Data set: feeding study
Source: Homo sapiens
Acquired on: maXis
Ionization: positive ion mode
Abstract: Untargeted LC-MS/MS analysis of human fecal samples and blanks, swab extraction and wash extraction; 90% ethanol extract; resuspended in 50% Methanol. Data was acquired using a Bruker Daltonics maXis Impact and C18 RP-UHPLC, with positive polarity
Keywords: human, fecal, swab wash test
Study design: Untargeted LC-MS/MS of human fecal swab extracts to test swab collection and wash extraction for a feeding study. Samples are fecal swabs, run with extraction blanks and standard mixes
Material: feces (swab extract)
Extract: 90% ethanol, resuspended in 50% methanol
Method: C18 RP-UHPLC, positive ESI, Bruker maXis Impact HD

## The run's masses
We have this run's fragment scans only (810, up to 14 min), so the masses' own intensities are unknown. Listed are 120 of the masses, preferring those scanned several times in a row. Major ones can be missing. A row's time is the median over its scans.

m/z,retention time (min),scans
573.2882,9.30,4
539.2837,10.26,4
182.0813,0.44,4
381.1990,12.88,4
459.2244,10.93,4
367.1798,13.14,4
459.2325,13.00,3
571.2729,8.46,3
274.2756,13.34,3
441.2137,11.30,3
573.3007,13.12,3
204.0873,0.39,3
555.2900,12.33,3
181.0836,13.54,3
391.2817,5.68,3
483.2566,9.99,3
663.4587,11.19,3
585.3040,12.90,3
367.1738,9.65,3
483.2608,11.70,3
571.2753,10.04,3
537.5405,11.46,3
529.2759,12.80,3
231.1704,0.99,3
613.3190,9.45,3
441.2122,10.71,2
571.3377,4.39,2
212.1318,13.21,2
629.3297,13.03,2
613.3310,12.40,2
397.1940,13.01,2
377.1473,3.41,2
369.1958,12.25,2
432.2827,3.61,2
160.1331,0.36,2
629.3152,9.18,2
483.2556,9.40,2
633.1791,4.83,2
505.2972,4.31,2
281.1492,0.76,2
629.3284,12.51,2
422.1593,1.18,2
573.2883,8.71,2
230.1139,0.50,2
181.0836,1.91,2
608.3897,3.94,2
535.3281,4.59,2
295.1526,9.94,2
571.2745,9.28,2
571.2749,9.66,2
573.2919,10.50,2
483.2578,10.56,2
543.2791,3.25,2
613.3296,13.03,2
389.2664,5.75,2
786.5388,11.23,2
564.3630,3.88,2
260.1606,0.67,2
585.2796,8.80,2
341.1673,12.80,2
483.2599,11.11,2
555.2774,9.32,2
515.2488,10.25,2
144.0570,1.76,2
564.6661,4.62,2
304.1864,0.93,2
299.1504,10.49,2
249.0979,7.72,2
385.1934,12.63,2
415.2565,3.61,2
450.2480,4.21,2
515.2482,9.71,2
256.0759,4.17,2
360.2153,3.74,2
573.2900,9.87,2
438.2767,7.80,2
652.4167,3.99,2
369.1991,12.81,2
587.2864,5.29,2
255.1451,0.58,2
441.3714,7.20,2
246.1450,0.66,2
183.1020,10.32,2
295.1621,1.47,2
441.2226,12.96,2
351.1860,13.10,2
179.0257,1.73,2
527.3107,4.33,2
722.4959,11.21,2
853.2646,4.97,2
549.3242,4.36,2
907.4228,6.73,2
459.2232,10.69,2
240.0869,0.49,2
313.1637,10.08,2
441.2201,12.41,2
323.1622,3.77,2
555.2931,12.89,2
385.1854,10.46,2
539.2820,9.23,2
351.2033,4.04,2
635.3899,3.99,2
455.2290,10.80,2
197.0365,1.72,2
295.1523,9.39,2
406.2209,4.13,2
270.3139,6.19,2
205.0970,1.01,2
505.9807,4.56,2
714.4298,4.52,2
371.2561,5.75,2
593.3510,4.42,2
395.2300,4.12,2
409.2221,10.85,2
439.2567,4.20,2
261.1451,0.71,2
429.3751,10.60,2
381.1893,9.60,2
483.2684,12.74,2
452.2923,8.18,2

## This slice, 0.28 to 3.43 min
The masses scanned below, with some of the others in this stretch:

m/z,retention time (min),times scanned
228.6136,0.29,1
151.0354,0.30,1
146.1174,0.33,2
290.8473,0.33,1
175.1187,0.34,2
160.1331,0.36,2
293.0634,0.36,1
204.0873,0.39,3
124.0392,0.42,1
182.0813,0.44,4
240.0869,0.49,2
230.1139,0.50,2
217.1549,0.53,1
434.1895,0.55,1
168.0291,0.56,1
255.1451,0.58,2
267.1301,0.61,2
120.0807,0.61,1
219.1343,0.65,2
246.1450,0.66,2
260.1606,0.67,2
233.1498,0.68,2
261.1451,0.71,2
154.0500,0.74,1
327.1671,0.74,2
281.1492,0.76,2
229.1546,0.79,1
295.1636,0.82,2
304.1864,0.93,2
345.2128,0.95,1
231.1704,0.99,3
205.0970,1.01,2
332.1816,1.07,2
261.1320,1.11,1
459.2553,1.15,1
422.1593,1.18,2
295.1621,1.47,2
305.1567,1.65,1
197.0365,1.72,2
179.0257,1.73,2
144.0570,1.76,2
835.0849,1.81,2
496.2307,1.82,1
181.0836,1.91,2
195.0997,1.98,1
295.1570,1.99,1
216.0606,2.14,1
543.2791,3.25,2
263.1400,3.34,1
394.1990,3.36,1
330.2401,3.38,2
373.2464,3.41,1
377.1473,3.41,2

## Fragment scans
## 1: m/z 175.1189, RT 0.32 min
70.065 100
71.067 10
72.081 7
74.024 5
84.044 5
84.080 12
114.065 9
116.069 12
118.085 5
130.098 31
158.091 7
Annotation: Likely Arginine, NC(N)=NCCCC(N)C(=O)O (C6H14N4O2, [M+H]+).
Ranked candidates for C6H14N4O2 [M+H]+: Arginine, NC(N)=NCCCC(N)C(=O)O: 0.83; something else: 0.17
Assigned peaks: m/z 70.065 C4H8N+; m/z 72.081 C4H10N+; m/z 74.024 C2H4NO2+; m/z 84.044 C4H6NO+ (C2H9N3O lost); m/z 84.080 C5H10N+ (CH5N3O2 lost); m/z 114.065 C4H8N3O+ (C2H7NO lost); m/z 118.085 C5H12NO2+ (CH3N3 lost); m/z 130.098 C5H12N3O+ (CH3NO lost); m/z 158.091 C6H12N3O2+ (NH3 lost)

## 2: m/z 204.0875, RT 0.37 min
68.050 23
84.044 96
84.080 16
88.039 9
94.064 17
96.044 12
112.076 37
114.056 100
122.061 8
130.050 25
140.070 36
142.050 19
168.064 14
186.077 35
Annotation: C8H14NO5+; most likely C8H13NO5 as [M+H]+. No structure assigned. Likely class: Carboxylic acids and derivatives. A better scan would help confirm this.
Ranked candidates for C8H13NO5 [M+H]+: 1-(2,3-dihydroxypropyl)-5-oxopyrrolidine-2-carboxylic acid, O=C(O)C1CCC(=O)N1CC(O)CO: 0.46; 3-hydroxy-2-(4-hydroxy-2-oxopyrrolidin-1-yl)butanoic acid, CC(O)C(C(=O)O)N1CC(O)CC1=O: 0.04; something else: 0.50
Assigned peaks: m/z 68.050 C4H6N+; m/z 84.044 C4H6NO+; m/z 84.080 C5H10N+; m/z 88.039 C3H6NO2+; m/z 94.064 C6H8N+; m/z 96.044 C5H6NO+; m/z 112.076 C6H10NO+ (C2H4O4 lost); m/z 114.056 C5H8NO2+ (C3H6O3 lost); m/z 122.061 C7H8NO+; m/z 130.050 C5H8NO3+ (C3H6O2 lost); m/z 140.070 C7H10NO2+ (CH2O2 + H2O lost); m/z 142.050 C6H8NO3+ (C2H6O2 lost); m/z 168.064 C8H10NO3+ (2 H2O lost); m/z 186.077 C8H12NO4+ (H2O lost)

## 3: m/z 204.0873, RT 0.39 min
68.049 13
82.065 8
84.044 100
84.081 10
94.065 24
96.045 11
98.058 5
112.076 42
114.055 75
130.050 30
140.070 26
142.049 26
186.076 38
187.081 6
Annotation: [M+H]+ of C8H13NO5; best candidate, uncertain: 1-(2,3-dihydroxypropyl)-5-oxopyrrolidine-2-carboxylic acid, O=C(O)C1CCC(=O)N1CC(O)CO. Likely class: Carboxylic acids and derivatives.
Ranked candidates for C8H13NO5 [M+H]+: 1-(2,3-dihydroxypropyl)-5-oxopyrrolidine-2-carboxylic acid, O=C(O)C1CCC(=O)N1CC(O)CO: 0.52; 3-hydroxy-2-(4-hydroxy-2-oxopyrrolidin-1-yl)butanoic acid, CC(O)C(C(=O)O)N1CC(O)CC1=O: 0.04; O=C(O)CN1C(=O)CCC1C(O)CO (in silico): 0.03; something else: 0.41
Assigned peaks: m/z 68.049 C4H6N+; m/z 82.065 C5H8N+; m/z 84.044 C4H6NO+; m/z 84.081 C5H10N+; m/z 94.065 C6H8N+; m/z 96.045 C5H6NO+; m/z 112.076 C6H10NO+ (C2H4O4 lost); m/z 114.055 C5H8NO2+ (C3H6O3 lost); m/z 130.050 C5H8NO3+ (C3H6O2 lost); m/z 140.070 C7H10NO2+ (CH2O2 + H2O lost); m/z 142.049 C6H8NO3+ (C2H6O2 lost); m/z 186.076 C8H12NO4+ (H2O lost)

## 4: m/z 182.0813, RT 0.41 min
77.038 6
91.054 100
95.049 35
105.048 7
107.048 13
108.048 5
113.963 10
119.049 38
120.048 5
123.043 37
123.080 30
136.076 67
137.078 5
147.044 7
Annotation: Likely Tyrosine, NC(Cc1ccc(O)cc1)C(=O)O (C9H11NO3, [M+H]+).
Ranked candidates for C9H11NO3 [M+H]+: Tyrosine, NC(Cc1ccc(O)cc1)C(=O)O: 0.87; something else: 0.13
Assigned peaks: m/z 77.038 C6H5+ phenyl; m/z 91.054 C7H7+ benzyl/tropylium; m/z 95.049 C6H7O+ (C3H5NO2 lost); m/z 107.048 C7H7O+ hydroxybenzyl; m/z 119.049 C8H7O+ (CH5NO2 lost); m/z 123.043 C7H7O2+ (C2H5NO lost); m/z 136.076 C8H10NO+ tyrosine immonium; m/z 147.044 C9H7O2+ (H2O + NH3 lost)

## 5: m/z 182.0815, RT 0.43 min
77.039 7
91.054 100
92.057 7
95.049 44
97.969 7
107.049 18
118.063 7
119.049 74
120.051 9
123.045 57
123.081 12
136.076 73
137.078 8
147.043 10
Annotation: Likely Tyrosine, NC(Cc1ccc(O)cc1)C(=O)O (C9H11NO3, [M+H]+).
Ranked candidates for C9H11NO3 [M+H]+: Tyrosine, NC(Cc1ccc(O)cc1)C(=O)O: 0.89; something else: 0.11
Assigned peaks: m/z 77.039 C6H5+ phenyl; m/z 91.054 C7H7+ benzyl/tropylium; m/z 95.049 C6H7O+ (C3H5NO2 lost); m/z 107.049 C7H7O+ hydroxybenzyl; m/z 119.049 C8H7O+ (CH5NO2 lost); m/z 123.045 C7H7O2+ (C2H5NO lost); m/z 136.076 C8H10NO+ tyrosine immonium; m/z 147.043 C9H7O2+ (H2O + NH3 lost)

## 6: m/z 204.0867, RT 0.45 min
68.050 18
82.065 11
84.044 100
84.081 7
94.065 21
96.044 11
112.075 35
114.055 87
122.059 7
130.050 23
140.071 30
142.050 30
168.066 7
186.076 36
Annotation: [M+H]+ of C8H13NO5; best candidate, uncertain: 1-(2,3-dihydroxypropyl)-5-oxopyrrolidine-2-carboxylic acid, O=C(O)C1CCC(=O)N1CC(O)CO.
Ranked candidates for C8H13NO5 [M+H]+: 1-(2,3-dihydroxypropyl)-5-oxopyrrolidine-2-carboxylic acid, O=C(O)C1CCC(=O)N1CC(O)CO: 0.52; 3-hydroxy-2-(4-hydroxy-2-oxopyrrolidin-1-yl)butanoic acid, CC(O)C(C(=O)O)N1CC(O)CC1=O: 0.04; O=C(O)CN1C(=O)CCC1C(O)CO (in silico): 0.03; something else: 0.41
Assigned peaks: m/z 68.050 C4H6N+; m/z 82.065 C5H8N+; m/z 84.044 C4H6NO+; m/z 84.081 C5H10N+; m/z 94.065 C6H8N+; m/z 96.044 C5H6NO+; m/z 112.075 C6H10NO+ (C2H4O4 lost); m/z 114.055 C5H8NO2+ (C3H6O3 lost); m/z 122.059 C7H8NO+; m/z 130.050 C5H8NO3+ (C3H6O2 lost); m/z 140.071 C7H10NO2+ (CH2O2 + H2O lost); m/z 142.050 C6H8NO3+ (C2H6O2 lost); m/z 168.066 C8H10NO3+ (2 H2O lost); m/z 186.076 C8H12NO4+ (H2O lost)

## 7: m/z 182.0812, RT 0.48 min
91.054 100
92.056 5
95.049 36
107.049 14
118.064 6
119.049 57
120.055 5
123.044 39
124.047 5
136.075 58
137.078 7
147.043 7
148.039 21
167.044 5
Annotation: Likely Tyrosine, NC(Cc1ccc(O)cc1)C(=O)O (C9H11NO3, [M+H]+). Likely class: Carboxylic acids and derivatives.
Ranked candidates for C9H11NO3 [M+H]+: Tyrosine, NC(Cc1ccc(O)cc1)C(=O)O: 0.89; something else: 0.11
Assigned peaks: m/z 91.054 C7H7+ benzyl/tropylium; m/z 95.049 C6H7O+ (C3H5NO2 lost); m/z 107.049 C7H7O+ hydroxybenzyl; m/z 118.064 C8H8N+ (CH2O2 + H2O lost); m/z 119.049 C8H7O+ (CH5NO2 lost); m/z 123.044 C7H7O2+ (C2H5NO lost); m/z 136.075 C8H10NO+ tyrosine immonium; m/z 147.043 C9H7O2+ (H2O + NH3 lost); m/z 148.039 C8H6NO2+

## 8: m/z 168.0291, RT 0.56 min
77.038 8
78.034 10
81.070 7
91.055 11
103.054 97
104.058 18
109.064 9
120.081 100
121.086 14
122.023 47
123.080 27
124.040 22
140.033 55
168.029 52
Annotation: C7H6NO4+; most likely C7H5NO4 as [M+H]+. No structure assigned. Much of the strong signal is not assigned to this ion.

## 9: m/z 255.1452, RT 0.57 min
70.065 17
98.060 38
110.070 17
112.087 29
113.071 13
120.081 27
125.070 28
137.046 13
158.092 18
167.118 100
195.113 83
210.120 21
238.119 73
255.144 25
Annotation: Tentative composition C11H19N4O3+.
Assigned peaks: m/z 70.065 C4H8N+; m/z 98.060 C5H8NO+; m/z 110.070 C5H8N3+; m/z 112.087 C5H10N3+; m/z 113.071 C5H9N2O+; m/z 120.081 C8H10N+; m/z 125.070 C6H9N2O+; m/z 137.046 C5H5N4O+; m/z 158.092 C6H12N3O2+ (C5H7NO lost); m/z 167.118 C9H15N2O+ (C2H4N2O2 lost); m/z 195.113 C10H15N2O2+ (CH4N2O lost); m/z 238.119 C11H16N3O3+ (NH3 lost); m/z 255.144 precursor

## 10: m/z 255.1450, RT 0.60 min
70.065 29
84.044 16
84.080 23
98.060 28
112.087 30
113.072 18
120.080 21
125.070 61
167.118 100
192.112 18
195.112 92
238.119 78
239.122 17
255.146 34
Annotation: Tentative composition C11H19N4O3+. A better scan would help confirm this.
Ranked candidates for C11H18N4O3 [M+H]+: NC(O)=NCCCC1NC(=O)C2CCCN2C1=O (in silico): 0.10; something else: 0.90
Assigned peaks: m/z 70.065 C4H8N+; m/z 84.044 C4H6NO+; m/z 84.080 C5H10N+; m/z 98.060 C5H8NO+; m/z 112.087 C5H10N3+; m/z 113.072 C5H9N2O+; m/z 120.080 C8H10N+; m/z 125.070 C6H9N2O+; m/z 167.118 C9H15N2O+ (C2H4N2O2 lost); m/z 192.112 C10H14N3O+ (CH5NO2 lost); m/z 195.112 C10H15N2O2+ (CH4N2O lost); m/z 238.119 C11H16N3O3+ (NH3 lost)

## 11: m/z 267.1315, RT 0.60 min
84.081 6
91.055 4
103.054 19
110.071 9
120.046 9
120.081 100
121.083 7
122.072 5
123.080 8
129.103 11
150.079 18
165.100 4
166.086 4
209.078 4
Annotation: C11H20N2NaO4+; most likely C11H20N2O4 as [M+Na]+. No structure assigned. Another ion of the same compound would help confirm this.
Assigned peaks: m/z 84.081 C5H10N+; m/z 103.054 C8H7+; m/z 120.046 C7H6NO+; m/z 120.081 C8H10N+; m/z 129.103 C6H13N2O+; m/z 165.100 C7H14N2NaO+

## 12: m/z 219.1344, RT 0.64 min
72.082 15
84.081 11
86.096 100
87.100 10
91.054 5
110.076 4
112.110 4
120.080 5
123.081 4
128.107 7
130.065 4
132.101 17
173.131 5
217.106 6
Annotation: C9H19N2O4+; most likely C9H18N2O4 as [M+H]+. No structure assigned.
Assigned peaks: m/z 72.082 C4H10N+; m/z 84.081 C5H10N+; m/z 86.096 C5H12N+; m/z 91.054 C7H7+; m/z 120.080 C8H10N+; m/z 128.107 C7H14NO+ (C2H5NO3 lost); m/z 132.101 C6H14NO2+ (C3H5NO2 lost)

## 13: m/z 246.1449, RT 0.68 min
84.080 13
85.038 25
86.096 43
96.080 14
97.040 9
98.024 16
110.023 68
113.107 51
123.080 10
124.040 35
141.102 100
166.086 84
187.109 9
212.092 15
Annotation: Tentatively Asn-Leu, CC(C)CC(NC(=O)C(N)CC(N)=O)C(=O)O or a related isomer (C10H19N3O4, [M+H]+).
Assigned peaks: m/z 84.080 C5H10N+; m/z 85.038 C3H5N2O+; m/z 86.096 C5H12N+; m/z 96.080 C6H10N+; m/z 97.040 C4H5N2O+; m/z 98.024 C4H4NO2+; m/z 110.023 C5H4NO2+; m/z 113.107 C6H13N2+; m/z 124.040 C6H6NO2+; m/z 141.102 C7H13N2O+; m/z 166.086 C9H12NO2+; m/z 187.109 C8H15N2O3+ (C2H5NO lost)

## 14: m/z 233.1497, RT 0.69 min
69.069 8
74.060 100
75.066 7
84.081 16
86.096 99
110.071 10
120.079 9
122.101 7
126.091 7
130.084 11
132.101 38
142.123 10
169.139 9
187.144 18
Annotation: C10H21N2O4+; most likely C10H20N2O4 as [M+H]+. No structure assigned. Likely class: Carboxylic acids and derivatives.
Ranked candidates for C10H20N2O4 [M+H]+: Thr-Ile, CCC(C)C(NC(=O)C(N)C(C)O)C(=O)O: 0.18; Threonylleucine, CC(C)CC(NC(=O)C(N)C(C)O)C(=O)O: 0.06; something else: 0.76
Assigned peaks: m/z 69.069 C5H9+; m/z 74.060 C3H8NO+; m/z 84.081 C5H10N+; m/z 86.096 C5H12N+; m/z 120.079 C8H10N+; m/z 126.091 C7H12NO+; m/z 132.101 C6H14NO2+; m/z 142.123 C8H16NO+ (C2H5NO3 lost); m/z 187.144 C9H19N2O2+ (CH2O2 lost)

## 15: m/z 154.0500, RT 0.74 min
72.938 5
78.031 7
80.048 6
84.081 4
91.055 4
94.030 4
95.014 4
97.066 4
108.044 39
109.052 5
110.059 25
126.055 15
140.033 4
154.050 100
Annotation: C7H8NO3+; most likely C7H7NO3 as [M+H]+. No structure assigned.
Ranked candidates for C7H7NO3 [M+H]+: 1-Methyl-6-oxo-1,6-dihydropyridine-3-carboxylic acid, Cn1cc(C(=O)O)ccc1=O: 0.18; something else: 0.82
Assigned peaks: m/z 80.048 C5H6N+ (C2H2O3 lost); m/z 94.030 C5H4NO+ (C2H4O2 lost); m/z 95.014 C5H3O2+ (C2H5NO lost); m/z 108.044 C6H6NO+ (CH2O2 lost); m/z 110.059 C6H8NO+ (CO2 lost); m/z 126.055 C6H8NO2+ (CO lost); m/z 140.033 C6H6NO3+ (CH2 lost); m/z 154.050 precursor

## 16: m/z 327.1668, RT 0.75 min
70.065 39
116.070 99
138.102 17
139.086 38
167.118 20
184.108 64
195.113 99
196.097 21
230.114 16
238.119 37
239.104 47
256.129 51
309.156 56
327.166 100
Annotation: C14H23N4O5+; most likely C14H22N4O5 as [M+H]+. No structure assigned.
Ranked candidates for C14H22N4O5 [M+H]+: Pro-Asn-Pro, NC(=O)CC(NC(=O)C1CCCN1)C(=O)N1CCCC1C(=O)O: 0.05; Asn-Pro-Pro, NC(=O)CC(N)C(=O)N1CCCC1C(=O)N1CCCC1C(=O)O: 0.05; something else: 0.90
Assigned peaks: m/z 70.065 C4H8N+; m/z 116.070 C5H10NO2+; m/z 138.102 C7H12N3+; m/z 139.086 C7H11N2O+; m/z 167.118 C9H15N2O+; m/z 184.108 C8H14N3O2+; m/z 195.113 C10H15N2O2+; m/z 196.097 C10H14NO3+; m/z 230.114 C9H16N3O4+ (C5H7NO lost); m/z 238.119 C11H16N3O3+ (C3H7NO2 lost); m/z 239.104 C11H15N2O4+ (C3H8N2O lost); m/z 256.129 C11H18N3O4+ (C3H5NO lost); m/z 309.156 C14H21N4O4+ (H2O lost); m/z 327.166 precursor

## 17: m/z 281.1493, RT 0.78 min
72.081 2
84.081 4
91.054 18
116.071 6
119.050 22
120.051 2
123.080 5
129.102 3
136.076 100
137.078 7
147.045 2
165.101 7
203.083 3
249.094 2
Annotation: C14H21N2O4+; most likely C14H20N2O4 as [M+H]+. No structure assigned.
Ranked candidates for C14H20N2O4 [M+H]+: CCCC(N)C(=O)NC(Cc1ccc(O)cc1)C(=O)O: 0.11; Tyrosyl-Valine, CC(C)C(NC(=O)C(N)Cc1ccc(O)cc1)C(=O)O: 0.05; CCC(CN)C(=O)NC(Cc1ccc(O)cc1)C(=O)O: 0.03; something else: 0.81
Assigned peaks: m/z 91.054 C7H7+; m/z 116.071 C5H10NO2+; m/z 119.050 C8H7O+; m/z 136.076 C8H10NO+; m/z 165.101 C9H13N2O+

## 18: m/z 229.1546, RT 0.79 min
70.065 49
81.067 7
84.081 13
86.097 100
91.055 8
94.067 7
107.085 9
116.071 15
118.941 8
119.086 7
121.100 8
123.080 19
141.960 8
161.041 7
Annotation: C11H21N2O3+; most likely C11H20N2O3 as [M+H]+. No structure assigned.
Ranked candidates for C11H20N2O3 [M+H]+: Leucylproline, CC(C)CC(N)C(=O)N1CCCC1C(=O)O: 0.10; something else: 0.90
Assigned peaks: m/z 70.065 C4H8N+; m/z 84.081 C5H10N+; m/z 86.097 C5H12N+; m/z 91.055 C7H7+; m/z 94.067 C6H8N+; m/z 107.085 C8H11+; m/z 116.071 C5H10NO2+; m/z 119.086 C9H11+; m/z 121.100 C9H13+

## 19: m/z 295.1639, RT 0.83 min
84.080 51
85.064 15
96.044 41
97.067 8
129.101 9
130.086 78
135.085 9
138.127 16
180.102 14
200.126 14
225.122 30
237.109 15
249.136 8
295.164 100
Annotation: Tentative composition C15H23N2O4+. Likely class: Carboxylic acids and derivatives. A better scan would help confirm this.
Assigned peaks: m/z 84.080 C5H10N+; m/z 85.064 C5H9O+; m/z 96.044 C5H6NO+; m/z 129.101 C6H13N2O+; m/z 130.086 C6H12NO2+; m/z 138.127 C9H16N+; m/z 180.102 C10H14NO2+; m/z 200.126 C10H18NO3+ (C5H5NO lost); m/z 225.122 C11H17N2O3+ (C4H6O lost); m/z 237.109 C13H17O4+ (C2H6N2 lost); m/z 295.164 precursor

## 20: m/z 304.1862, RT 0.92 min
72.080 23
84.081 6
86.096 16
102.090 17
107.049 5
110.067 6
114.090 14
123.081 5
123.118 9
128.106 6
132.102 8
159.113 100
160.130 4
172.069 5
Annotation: Tentatively Ser-Val-Val, CC(C)C(NC(=O)C(NC(=O)C(N)CO)C(C)C)C(=O)O or a related isomer (C13H25N3O5, [M+H]+). A better scan would help confirm this.
Assigned peaks: m/z 72.080 C4H10N+; m/z 84.081 C5H10N+; m/z 86.096 C5H12N+; m/z 102.090 C5H12NO+; m/z 107.049 C7H7O+; m/z 114.090 C6H12NO+; m/z 123.118 C9H15+; m/z 128.106 C7H14NO+; m/z 132.102 C6H14NO2+; m/z 159.113 C7H15N2O2+

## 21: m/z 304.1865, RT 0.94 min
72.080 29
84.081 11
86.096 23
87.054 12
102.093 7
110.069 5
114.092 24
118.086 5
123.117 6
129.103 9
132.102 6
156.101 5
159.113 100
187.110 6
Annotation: C13H26N3O5+; most likely C13H25N3O5 as [M+H]+. No structure assigned.
Ranked candidates for C13H25N3O5 [M+H]+: Ser-Val-Val, CC(C)C(NC(=O)C(NC(=O)C(N)CO)C(C)C)C(=O)O: 0.49; Val-Ser-Val, CC(C)C(N)C(=O)NC(CO)C(=O)NC(C(=O)O)C(C)C: 0.05; something else: 0.46
Assigned peaks: m/z 72.080 C4H10N+; m/z 84.081 C5H10N+; m/z 86.096 C5H12N+; m/z 87.054 C3H7N2O+; m/z 102.093 C5H12NO+; m/z 114.092 C6H12NO+; m/z 118.086 C5H12NO2+; m/z 123.117 C9H15+; m/z 129.103 C6H13N2O+; m/z 132.102 C6H14NO2+; m/z 156.101 C8H14NO2+; m/z 159.113 C7H15N2O2+

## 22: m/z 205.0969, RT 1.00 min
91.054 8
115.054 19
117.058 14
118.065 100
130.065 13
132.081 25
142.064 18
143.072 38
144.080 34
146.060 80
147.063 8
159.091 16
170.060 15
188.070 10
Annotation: Likely Tryptophan, NC(Cc1c[nH]c2ccccc12)C(=O)O (C11H12N2O2, [M+H]+).
Ranked candidates for C11H12N2O2 [M+H]+: Tryptophan, NC(Cc1c[nH]c2ccccc12)C(=O)O: 0.72; something else: 0.28
Assigned peaks: m/z 91.054 C7H7+; m/z 115.054 C9H7+ (C2H6N2O2 lost); m/z 118.065 C8H8N+ (C3H5NO2 lost); m/z 130.065 C9H8N+ indolylmethyl (quinolinium); m/z 132.081 C9H10N+ (C2H3NO2 lost); m/z 142.064 C10H8N+ (CH5NO2 lost); m/z 144.080 C10H10N+ (CH3NO2 lost); m/z 146.060 C9H8NO+ (C2H5NO lost); m/z 159.091 C10H11N2+ tryptophan immonium; m/z 170.060 C11H8NO+ (H2O + NH3 lost); m/z 188.070 C11H10NO2+ (NH3 lost)

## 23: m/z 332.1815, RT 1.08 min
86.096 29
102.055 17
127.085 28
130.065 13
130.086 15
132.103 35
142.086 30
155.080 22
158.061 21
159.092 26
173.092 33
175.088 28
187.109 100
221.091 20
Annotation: C14H26N3O6+; most likely C14H25N3O6 as [M+H]+. No structure assigned.
Assigned peaks: m/z 86.096 C5H12N+; m/z 102.055 C4H8NO2+; m/z 127.085 C6H11N2O+; m/z 130.065 C9H8N+; m/z 130.086 C6H12NO2+; m/z 132.103 C6H14NO2+; m/z 142.086 C7H12NO2+; m/z 155.080 C7H11N2O2+; m/z 158.061 C10H8NO+; m/z 159.092 C10H11N2+; m/z 173.092 C7H13N2O3+; m/z 175.088 C10H11N2O+; m/z 187.109 C8H15N2O3+; m/z 221.091 C11H13N2O3+

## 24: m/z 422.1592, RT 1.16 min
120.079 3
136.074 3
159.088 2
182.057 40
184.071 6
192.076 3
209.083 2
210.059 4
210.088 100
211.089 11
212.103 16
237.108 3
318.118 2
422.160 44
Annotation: C19H25ClN5O4+; most likely C19H24ClN5O4 as [M+H]+. No structure assigned.
Ranked candidates for C19H24ClN5O4 [M+H]+: O=c1n(CCCN2CCN(c3ccc(O)c(Cl)c3)CC2)nc2n1C=CC(O)C2O: 0.50; something else: 0.50
Assigned peaks: m/z 184.071 C7H10N3O3+; m/z 422.160 precursor

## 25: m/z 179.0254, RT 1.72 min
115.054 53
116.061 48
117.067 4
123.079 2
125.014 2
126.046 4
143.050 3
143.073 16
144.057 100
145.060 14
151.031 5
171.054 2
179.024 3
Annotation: C10H8ClO+; most likely C10H7ClO as [M+H]+. No structure assigned.
Ranked candidates for C10H7ClO [M+H]+: 4-chloronaphthalen-1-ol, Oc1ccc(Cl)c2ccccc12: 0.07; 2-Chloro-6-naphthol, Oc1ccc2cc(Cl)ccc2c1: 0.04; something else: 0.89
Assigned peaks: m/z 115.054 C9H7+ (CHClO lost); m/z 151.031 C9H8Cl+ (CO lost); m/z 179.024 precursor

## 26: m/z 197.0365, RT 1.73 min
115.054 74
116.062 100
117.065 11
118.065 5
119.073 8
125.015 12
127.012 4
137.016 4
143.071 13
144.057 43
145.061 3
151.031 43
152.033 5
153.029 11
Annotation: C10H10ClO2+; most likely C10H9ClO2 as [M+H]+. No structure assigned.
Assigned peaks: m/z 115.054 C9H7+ (CH3ClO2 lost); m/z 125.015 C7H6Cl+ (C3H4O2 lost); m/z 137.016 C8H6Cl+ (C2H4O2 lost); m/z 151.031 C9H8Cl+ (CH2O2 lost)

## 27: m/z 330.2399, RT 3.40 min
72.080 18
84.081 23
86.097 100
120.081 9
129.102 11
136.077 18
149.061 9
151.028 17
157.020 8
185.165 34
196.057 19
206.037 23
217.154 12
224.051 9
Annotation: Tentative composition C16H32N3O4+. A better scan would help confirm this.
Ranked candidates for C16H31N3O4 [M+H]+: Leu-Val-Val, CC(C)CC(N)C(=O)NC(C(=O)NC(C(=O)O)C(C)C)C(C)C: 0.22; Val-Ile-Val, CCC(C)C(NC(=O)C(N)C(C)C)C(=O)NC(C(=O)O)C(C)C: 0.08; Ile-Val-Val, CCC(C)C(N)C(=O)NC(C(=O)NC(C(=O)O)C(C)C)C(C)C: 0.05; Val-Leu-Val, CC(C)CC(NC(=O)C(N)C(C)C)C(=O)NC(C(=O)O)C(C)C: 0.05; something else: 0.60
Assigned peaks: m/z 72.080 C4H10N+; m/z 84.081 C5H10N+; m/z 86.097 C5H12N+; m/z 120.081 C8H10N+; m/z 129.102 C6H13N2O+; m/z 136.077 C8H10NO+; m/z 149.061 C9H9O2+; m/z 185.165 C10H21N2O+; m/z 217.154 C10H21N2O3+

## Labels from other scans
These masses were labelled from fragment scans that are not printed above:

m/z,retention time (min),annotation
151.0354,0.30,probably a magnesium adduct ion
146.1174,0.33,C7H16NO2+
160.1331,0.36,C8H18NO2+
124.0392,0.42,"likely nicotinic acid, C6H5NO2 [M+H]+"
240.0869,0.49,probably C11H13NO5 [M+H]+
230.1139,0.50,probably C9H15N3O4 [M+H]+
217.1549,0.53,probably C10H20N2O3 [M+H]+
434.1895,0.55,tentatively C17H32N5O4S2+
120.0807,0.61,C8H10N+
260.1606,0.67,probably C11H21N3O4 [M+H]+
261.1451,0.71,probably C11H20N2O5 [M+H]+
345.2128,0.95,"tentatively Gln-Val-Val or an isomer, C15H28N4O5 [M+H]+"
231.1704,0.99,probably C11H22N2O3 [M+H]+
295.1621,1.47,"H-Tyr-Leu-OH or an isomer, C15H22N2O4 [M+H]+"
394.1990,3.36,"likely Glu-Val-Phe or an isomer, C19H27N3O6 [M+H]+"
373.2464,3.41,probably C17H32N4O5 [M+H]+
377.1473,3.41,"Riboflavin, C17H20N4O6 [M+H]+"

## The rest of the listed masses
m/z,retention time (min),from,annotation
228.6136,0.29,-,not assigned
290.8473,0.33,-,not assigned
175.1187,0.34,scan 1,"likely Arginine, C6H14N4O2 [M+H]+"
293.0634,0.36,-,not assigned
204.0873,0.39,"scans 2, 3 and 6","tentatively 1-(2,3-dihydroxypropyl)-5-oxopyrrolidine-2-carboxylic acid, C8H13NO5 [M+H]+"
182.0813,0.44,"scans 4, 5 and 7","likely Tyrosine, C9H11NO3 [M+H]+"
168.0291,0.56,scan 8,probably C7H5NO4 [M+H]+ (the spectrum may be mixed)
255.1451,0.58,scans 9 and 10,tentatively C11H19N4O3+
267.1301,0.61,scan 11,probably C11H20N2O4 [M+Na]+
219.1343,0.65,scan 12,probably C9H18N2O4 [M+H]+
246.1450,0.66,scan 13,"tentatively Asn-Leu or an isomer, C10H19N3O4 [M+H]+"
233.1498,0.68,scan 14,probably C10H20N2O4 [M+H]+
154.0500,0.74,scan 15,probably C7H7NO3 [M+H]+
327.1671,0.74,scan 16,probably C14H22N4O5 [M+H]+
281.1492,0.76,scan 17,probably C14H20N2O4 [M+H]+
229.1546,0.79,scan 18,probably C11H20N2O3 [M+H]+
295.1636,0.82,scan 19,tentatively C15H23N2O4+
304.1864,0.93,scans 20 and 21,"tentatively Ser-Val-Val or an isomer, C13H25N3O5 [M+H]+"
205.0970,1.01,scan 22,"likely Tryptophan, C11H12N2O2 [M+H]+"
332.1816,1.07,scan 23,probably C14H25N3O6 [M+H]+
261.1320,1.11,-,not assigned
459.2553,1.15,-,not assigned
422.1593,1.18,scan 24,probably C19H24ClN5O4 [M+H]+
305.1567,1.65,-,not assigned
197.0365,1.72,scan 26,probably C10H9ClO2 [M+H]+
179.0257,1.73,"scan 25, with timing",probably [M+H-H2O]+ of the molecule that gives 197.0365 (C10H9ClO2)
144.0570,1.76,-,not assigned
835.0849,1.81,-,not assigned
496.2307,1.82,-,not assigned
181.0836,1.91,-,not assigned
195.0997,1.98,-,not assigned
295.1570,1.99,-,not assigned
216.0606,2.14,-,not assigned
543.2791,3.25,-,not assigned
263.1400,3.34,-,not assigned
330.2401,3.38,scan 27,tentatively C16H32N3O4+

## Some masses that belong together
- At 1.72 min, 2 masses probably come from one molecule, C10H9ClO2: 197.0365 [M+H]+ and 179.0257 [M+H-H2O]+.